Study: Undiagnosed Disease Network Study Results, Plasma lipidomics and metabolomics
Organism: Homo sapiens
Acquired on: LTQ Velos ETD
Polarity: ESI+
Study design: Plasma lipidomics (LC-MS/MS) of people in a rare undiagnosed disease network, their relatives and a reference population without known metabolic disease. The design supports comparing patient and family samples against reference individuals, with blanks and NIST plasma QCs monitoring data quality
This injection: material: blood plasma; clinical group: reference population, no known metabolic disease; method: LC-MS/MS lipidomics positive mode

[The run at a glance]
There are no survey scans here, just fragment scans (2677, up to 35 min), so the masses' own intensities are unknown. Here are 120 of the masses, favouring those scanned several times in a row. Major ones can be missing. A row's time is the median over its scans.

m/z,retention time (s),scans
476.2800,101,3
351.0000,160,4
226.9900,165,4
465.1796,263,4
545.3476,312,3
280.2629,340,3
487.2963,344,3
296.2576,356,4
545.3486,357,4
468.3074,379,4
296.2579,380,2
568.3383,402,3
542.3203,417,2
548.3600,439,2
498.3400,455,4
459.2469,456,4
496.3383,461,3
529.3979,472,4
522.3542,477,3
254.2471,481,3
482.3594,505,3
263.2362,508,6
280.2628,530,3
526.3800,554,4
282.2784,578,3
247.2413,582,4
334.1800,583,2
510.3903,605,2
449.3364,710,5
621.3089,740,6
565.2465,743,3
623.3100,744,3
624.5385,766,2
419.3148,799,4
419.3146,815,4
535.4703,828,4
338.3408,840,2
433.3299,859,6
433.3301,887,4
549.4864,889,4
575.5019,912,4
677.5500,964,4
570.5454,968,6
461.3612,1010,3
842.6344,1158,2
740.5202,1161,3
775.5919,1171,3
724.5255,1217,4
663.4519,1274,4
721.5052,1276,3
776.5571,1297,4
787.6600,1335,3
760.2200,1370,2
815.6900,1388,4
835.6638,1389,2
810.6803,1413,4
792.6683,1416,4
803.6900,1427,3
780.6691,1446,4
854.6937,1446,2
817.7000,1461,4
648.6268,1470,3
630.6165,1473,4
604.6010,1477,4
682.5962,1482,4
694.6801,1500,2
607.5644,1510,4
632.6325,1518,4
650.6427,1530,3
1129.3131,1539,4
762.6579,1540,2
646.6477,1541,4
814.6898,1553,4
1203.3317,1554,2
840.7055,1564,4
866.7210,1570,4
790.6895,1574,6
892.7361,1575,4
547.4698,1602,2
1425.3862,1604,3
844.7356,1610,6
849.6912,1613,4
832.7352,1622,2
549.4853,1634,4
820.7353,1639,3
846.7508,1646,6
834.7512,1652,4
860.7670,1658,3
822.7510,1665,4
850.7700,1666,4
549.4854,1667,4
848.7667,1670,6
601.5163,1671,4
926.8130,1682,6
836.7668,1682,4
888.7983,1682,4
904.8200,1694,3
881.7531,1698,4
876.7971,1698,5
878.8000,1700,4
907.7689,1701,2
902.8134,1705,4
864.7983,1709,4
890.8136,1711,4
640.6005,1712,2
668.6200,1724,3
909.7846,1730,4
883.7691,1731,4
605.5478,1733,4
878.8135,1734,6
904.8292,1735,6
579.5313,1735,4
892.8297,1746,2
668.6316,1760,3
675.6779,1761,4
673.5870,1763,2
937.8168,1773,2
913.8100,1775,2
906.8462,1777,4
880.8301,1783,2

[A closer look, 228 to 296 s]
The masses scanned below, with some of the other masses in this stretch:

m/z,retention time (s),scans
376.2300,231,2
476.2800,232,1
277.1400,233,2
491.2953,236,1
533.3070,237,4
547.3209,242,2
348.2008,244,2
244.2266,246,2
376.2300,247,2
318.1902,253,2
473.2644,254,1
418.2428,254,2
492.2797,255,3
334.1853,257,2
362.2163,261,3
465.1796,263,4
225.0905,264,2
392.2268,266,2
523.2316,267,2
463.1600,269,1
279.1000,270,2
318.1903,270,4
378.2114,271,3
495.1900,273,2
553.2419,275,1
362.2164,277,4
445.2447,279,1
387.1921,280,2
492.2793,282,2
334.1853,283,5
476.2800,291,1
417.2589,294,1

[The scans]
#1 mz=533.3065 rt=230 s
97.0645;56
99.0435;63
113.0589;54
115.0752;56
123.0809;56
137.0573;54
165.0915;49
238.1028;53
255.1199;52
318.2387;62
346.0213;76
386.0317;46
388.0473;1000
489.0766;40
Fragments with one fitting formula: 123.0809 C8H11O+, 115.0752 C6H11O2+, 97.0645 C6H9O+.

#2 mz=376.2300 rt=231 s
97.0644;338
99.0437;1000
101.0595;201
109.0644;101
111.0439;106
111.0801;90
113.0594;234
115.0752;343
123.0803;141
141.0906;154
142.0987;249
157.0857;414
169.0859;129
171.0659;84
Candidate ion formulas, none certain: C16H35NNaO7+ 0.65; C18H34NO7+ 0.34. The first would be C16H35NO7 as [M+Na]+. Assuming C16H35NNaO7+: fragment formulas: 169.0859 C9H13O3+, 157.0857 C8H13O3+, 141.0906 C8H13O2+, 123.0803 C8H11O+, 115.0752 C6H11O2+, 113.0594 C6H9O2+, 111.0801 C7H11O+, 111.0439 C6H7O2+, 109.0644 C7H9O+, 101.0595 C5H9O2+, 99.0437 C5H7O2+, 97.0644 C6H9O+.

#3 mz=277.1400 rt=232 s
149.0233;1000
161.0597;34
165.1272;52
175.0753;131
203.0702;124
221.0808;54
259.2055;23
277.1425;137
Tentative composition C16H21O4+.
Annotated peaks: 149.0233: C8H5O3+; 165.1272: C11H17O+; 175.0753: C11H11O2+; 203.0702: C12H11O3+ (loss of C4H10O); 221.0808: C12H13O4+ (loss of C4H8); 277.1425: precursor

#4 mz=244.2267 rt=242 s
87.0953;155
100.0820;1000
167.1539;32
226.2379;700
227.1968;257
Tentative composition C14H30NO2+. Some main peaks are unassigned, so the spectrum may be mixed.

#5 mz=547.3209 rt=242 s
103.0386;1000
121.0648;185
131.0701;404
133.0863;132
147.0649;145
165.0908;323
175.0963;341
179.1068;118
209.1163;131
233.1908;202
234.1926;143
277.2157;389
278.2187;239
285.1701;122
Fragments with one fitting formula: 133.0863 C6H13O3+, 131.0701 C6H11O3+, 121.0648 C8H9O+, 103.0386 C4H7O3+. Candidate ion formulas, none certain: C26H47N2O10+ 0.37.

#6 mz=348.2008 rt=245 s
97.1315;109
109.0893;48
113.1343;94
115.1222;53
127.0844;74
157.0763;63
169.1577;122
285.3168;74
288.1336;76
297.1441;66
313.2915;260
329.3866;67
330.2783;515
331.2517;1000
Tentative composition C16H30NO7+. This scan alone may not settle the call. Some main peaks are unassigned, so the spectrum may be mixed.

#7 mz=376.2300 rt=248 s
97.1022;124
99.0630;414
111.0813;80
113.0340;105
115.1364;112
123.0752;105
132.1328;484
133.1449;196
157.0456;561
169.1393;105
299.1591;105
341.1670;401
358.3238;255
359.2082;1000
Fragments with one fitting formula: 133.1449 C5H17N4+, 113.0340 C4H5N2O2+.

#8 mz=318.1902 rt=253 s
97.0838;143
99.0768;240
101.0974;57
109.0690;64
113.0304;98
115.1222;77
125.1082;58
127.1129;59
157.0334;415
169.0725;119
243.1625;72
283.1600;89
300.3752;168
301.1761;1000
Composition C15H28NO6+; not identified further. This scan alone may not settle the call. Some main peaks are unassigned, so the spectrum may be mixed.

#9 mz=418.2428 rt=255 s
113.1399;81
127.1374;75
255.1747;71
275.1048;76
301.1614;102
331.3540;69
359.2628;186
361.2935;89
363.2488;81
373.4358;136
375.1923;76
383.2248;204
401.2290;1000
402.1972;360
Tentative composition C20H36NO8+. This scan alone may not settle the call. Some main peaks are unassigned, so the spectrum may be mixed.

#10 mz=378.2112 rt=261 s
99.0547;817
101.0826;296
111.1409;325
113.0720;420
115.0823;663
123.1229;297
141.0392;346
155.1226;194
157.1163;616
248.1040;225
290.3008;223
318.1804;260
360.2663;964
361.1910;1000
Tentative composition C17H32NO8+. This scan alone may not settle the call. Some main peaks are unassigned, so the spectrum may be mixed.

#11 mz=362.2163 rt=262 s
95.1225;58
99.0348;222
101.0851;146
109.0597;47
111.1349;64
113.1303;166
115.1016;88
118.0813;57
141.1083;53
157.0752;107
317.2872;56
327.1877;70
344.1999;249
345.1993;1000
Composition C17H32NO7+; not identified further. This scan alone may not settle the call. Some main peaks are unassigned, so the spectrum may be mixed.

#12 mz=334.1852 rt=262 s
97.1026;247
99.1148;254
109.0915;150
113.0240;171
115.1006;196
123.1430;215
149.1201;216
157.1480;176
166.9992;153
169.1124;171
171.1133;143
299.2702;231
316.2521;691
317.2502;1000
Composition C15H28NO7+; not identified further. This scan alone may not settle the call. Some main peaks are unassigned, so the spectrum may be mixed.

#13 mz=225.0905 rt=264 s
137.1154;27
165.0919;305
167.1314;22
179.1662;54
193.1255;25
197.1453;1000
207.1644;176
Composition C15H13O2+; not identified further. This scan alone may not settle the call. Some main peaks are unassigned, so the spectrum may be mixed.

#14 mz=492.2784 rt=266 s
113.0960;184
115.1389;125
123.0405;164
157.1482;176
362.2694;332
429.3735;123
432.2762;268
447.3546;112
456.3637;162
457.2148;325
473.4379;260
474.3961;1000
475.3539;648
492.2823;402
Composition C23H42NO10+; not identified further. This scan alone may not settle the call. Some main peaks are unassigned, so the spectrum may be mixed.

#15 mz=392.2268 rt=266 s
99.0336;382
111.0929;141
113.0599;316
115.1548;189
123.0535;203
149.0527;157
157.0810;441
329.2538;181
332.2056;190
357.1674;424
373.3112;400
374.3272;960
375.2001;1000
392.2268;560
Precursor loses NH3 to 375.2001, C2H4O2 to 332.2056. Fragments with one fitting formula: 113.0599 C6H9O2+.

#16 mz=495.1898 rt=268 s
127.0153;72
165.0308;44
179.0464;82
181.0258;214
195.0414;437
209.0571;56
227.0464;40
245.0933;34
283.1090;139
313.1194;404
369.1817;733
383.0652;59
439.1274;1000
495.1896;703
Precursor loses C4H8 to 439.1274. Candidate ion formulas, none certain: C21H37O9P2+ 0.73. The first would be C21H36O9P2 as [M+H]+. Assuming C21H37O9P2+: fragments: 439.1274 C17H29O9P2+, 383.0652 C13H21O9P2+, 369.1817 C19H30O5P+, 313.1194 C15H22O5P+, 283.1090 C14H20O4P+, 209.0571 C7H14O5P+, 195.0414 C6H12O5P+, 181.0258 C5H10O5P+, 179.0464 C6H12O4P+, 165.0308 C5H10O4P+, 127.0153 C2H8O4P+.

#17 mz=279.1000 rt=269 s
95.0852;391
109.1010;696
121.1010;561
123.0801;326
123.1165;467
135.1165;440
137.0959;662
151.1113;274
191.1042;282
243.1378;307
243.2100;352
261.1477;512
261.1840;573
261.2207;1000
Fragments with one fitting formula: 151.1113 C10H15O+, 137.0959 C9H13O+, 135.1165 C10H15+, 123.1165 C9H15+, 123.0801 C8H11O+, 121.1010 C9H13+, 109.1010 C8H13+, 95.0852 C7H11+.

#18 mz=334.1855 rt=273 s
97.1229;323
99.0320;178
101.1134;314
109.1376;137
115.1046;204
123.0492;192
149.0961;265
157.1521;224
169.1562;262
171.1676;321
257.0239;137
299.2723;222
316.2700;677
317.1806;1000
Tentative composition C15H28NO7+. This scan alone may not settle the call. Some main peaks are unassigned, so the spectrum may be mixed.

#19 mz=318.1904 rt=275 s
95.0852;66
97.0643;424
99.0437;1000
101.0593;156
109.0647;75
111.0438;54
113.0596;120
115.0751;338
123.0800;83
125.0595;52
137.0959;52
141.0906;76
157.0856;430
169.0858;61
Likely formula C15H24O6 ([M+NH4]+, ion C15H28NO6+).
Chance of each structure for C15H24O6 [M+NH4]+: CC=COC1C(C2COC(C)(C)O2)OC2OC(C)(C)OC21: 11%; something else: 89%
Annotated peaks: 95.0852: C7H11+; 97.0643: C6H9O+; 99.0437: C5H7O2+; 101.0593: C5H9O2+; 109.0647: C7H9O+; 111.0438: C6H7O2+; 113.0596: C6H9O2+; 115.0751: C6H11O2+; 123.0800: C8H11O+; 125.0595: C7H9O2+; 137.0959: C9H13O+; 141.0906: C8H13O2+; 157.0856: C8H13O3+; 169.0858: C9H13O3+

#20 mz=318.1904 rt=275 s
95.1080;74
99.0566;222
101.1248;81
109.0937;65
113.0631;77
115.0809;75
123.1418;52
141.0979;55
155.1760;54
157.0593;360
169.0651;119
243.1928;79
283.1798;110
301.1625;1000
Composition C15H28NO6+; not identified further. This scan alone may not settle the call.

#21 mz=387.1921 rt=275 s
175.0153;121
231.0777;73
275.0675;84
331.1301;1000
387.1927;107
Tentative composition C22H23N6O+. May be an in-source fragment.
Annotated peaks: 331.1301: C18H15N6O+ (loss of C4H8); 387.1927: precursor

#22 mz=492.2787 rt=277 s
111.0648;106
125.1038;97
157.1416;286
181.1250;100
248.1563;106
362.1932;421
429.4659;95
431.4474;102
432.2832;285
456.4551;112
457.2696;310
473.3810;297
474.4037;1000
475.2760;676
Composition C23H42NO10+; not identified further. This scan alone may not settle the call.

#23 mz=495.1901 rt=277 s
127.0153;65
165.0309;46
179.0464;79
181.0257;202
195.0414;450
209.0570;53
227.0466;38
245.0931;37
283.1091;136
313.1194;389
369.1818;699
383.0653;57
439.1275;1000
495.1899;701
Precursor loses C4H8 to 439.1275. Candidate ion formulas, none certain: C21H37O9P2+ 0.53. The first would be C21H36O9P2 as [M+H]+. Assuming C21H37O9P2+: fragments: 439.1275 C17H29O9P2+, 383.0653 C13H21O9P2+, 369.1818 C19H30O5P+, 313.1194 C15H22O5P+, 283.1091 C14H20O4P+, 209.0570 C7H14O5P+, 195.0414 C6H12O5P+, 181.0257 C5H10O5P+, 179.0464 C6H12O4P+, 165.0309 C5H10O4P+, 127.0153 C2H8O4P+.

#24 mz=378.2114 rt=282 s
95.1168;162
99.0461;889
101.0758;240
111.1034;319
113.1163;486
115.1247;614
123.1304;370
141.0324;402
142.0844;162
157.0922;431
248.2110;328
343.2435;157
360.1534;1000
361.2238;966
Tentative composition C17H32NO8+. This scan alone may not settle the call. Some main peaks are unassigned, so the spectrum may be mixed.

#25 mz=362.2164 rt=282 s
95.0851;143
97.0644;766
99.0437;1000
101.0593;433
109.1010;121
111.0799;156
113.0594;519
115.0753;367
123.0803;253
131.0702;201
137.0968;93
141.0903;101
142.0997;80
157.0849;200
Likely formula C17H28O7 ([M+NH4]+, ion C17H32NO7+).
Annotated peaks: 95.0851: C7H11+; 97.0644: C6H9O+; 99.0437: C5H7O2+; 101.0593: C5H9O2+; 109.1010: C8H13+; 111.0799: C7H11O+; 113.0594: C6H9O2+; 115.0753: C6H11O2+; 123.0803: C8H11O+; 131.0702: C6H11O3+; 137.0968: C9H13O+; 141.0903: C8H13O2+; 157.0849: C8H13O3+

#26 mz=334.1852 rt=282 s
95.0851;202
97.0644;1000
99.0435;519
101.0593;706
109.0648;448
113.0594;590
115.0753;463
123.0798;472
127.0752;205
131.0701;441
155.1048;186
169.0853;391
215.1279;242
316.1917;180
Likely formula C15H24O7 ([M+NH4]+, ion C15H28NO7+). This scan alone may not settle the call.
Annotated peaks: 95.0851: C7H11+; 97.0644: C6H9O+; 99.0435: C5H7O2+; 101.0593: C5H9O2+; 109.0648: C7H9O+; 113.0594: C6H9O2+; 115.0753: C6H11O2+; 123.0798: C8H11O+; 127.0752: C7H11O2+; 131.0701: C6H11O3+; 169.0853: C9H13O3+; 215.1279: C11H19O4+

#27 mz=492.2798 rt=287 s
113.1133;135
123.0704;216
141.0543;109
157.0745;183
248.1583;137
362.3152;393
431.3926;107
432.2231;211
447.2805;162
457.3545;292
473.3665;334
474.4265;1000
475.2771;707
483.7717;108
Tentative composition C23H42NO10+. This scan alone may not settle the call.

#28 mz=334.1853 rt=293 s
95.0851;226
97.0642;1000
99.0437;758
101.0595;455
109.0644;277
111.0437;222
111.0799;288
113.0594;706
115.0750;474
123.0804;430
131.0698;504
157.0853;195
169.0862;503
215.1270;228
Likely formula C15H24O7 ([M+NH4]+, ion C15H28NO7+). This scan alone may not settle the call.
Annotated peaks: 95.0851: C7H11+; 97.0642: C6H9O+; 99.0437: C5H7O2+; 101.0595: C5H9O2+; 109.0644: C7H9O+; 111.0437: C6H7O2+; 111.0799: C7H11O+; 113.0594: C6H9O2+; 115.0750: C6H11O2+; 123.0804: C8H11O+; 131.0698: C6H11O3+; 157.0853: C8H13O3+; 169.0862: C9H13O3+; 215.1270: C11H19O4+

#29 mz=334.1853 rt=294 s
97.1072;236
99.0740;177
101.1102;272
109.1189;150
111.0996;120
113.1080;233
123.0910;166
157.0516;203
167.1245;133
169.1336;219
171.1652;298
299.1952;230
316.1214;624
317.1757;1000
Composition C15H28NO7+; not identified further. This scan alone may not settle the call. Some main peaks are unassigned, so the spectrum may be mixed.

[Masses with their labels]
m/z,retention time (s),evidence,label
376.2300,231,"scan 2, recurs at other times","unassigned (perhaps background, or a peak's tail)"
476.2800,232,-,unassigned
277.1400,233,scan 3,tentatively C16H21O4+
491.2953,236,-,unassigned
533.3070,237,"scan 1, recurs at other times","unassigned (perhaps background, or a peak's tail)"
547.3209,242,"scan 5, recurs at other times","unassigned (perhaps background, or a peak's tail)"
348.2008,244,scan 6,tentatively C16H30NO7+ (the spectrum may be mixed)
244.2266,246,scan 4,tentatively C14H30NO2+ (the spectrum may be mixed)
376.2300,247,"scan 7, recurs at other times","unassigned (perhaps background, or a peak's tail)"
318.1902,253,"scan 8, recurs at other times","probably C15H28NO6+ (the spectrum may be mixed) (perhaps background, or a peak's tail)"
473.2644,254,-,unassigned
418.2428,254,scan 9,tentatively C20H36NO8+ (the spectrum may be mixed)
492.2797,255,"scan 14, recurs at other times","probably C23H42NO10+ (the spectrum may be mixed) (perhaps background, or a peak's tail)"
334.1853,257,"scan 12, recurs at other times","probably C15H28NO7+ (the spectrum may be mixed) (perhaps background, or a peak's tail)"
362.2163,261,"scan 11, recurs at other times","probably C17H32NO7+ (the spectrum may be mixed) (perhaps background, or a peak's tail)"
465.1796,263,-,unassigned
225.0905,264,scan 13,probably C15H13O2+ (the spectrum may be mixed)
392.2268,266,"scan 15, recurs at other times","unassigned (perhaps background, or a peak's tail)"
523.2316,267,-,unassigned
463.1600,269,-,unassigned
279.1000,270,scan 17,unassigned
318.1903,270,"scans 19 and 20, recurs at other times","probably C15H24O6 [M+NH4]+ (perhaps background, or a peak's tail)"
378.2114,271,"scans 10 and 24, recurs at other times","tentatively C17H32NO8+ (the spectrum may be mixed) (perhaps background, or a peak's tail)"
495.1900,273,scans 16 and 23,unassigned
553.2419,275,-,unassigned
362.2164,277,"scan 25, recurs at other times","probably C17H28O7 [M+NH4]+ (perhaps background, or a peak's tail)"
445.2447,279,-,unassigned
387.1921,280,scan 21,tentatively C22H23N6O+
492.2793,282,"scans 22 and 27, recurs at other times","probably C23H42NO10+ (perhaps background, or a peak's tail)"
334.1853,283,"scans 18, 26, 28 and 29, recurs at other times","probably C15H24O7 [M+NH4]+ (perhaps background, or a peak's tail)"
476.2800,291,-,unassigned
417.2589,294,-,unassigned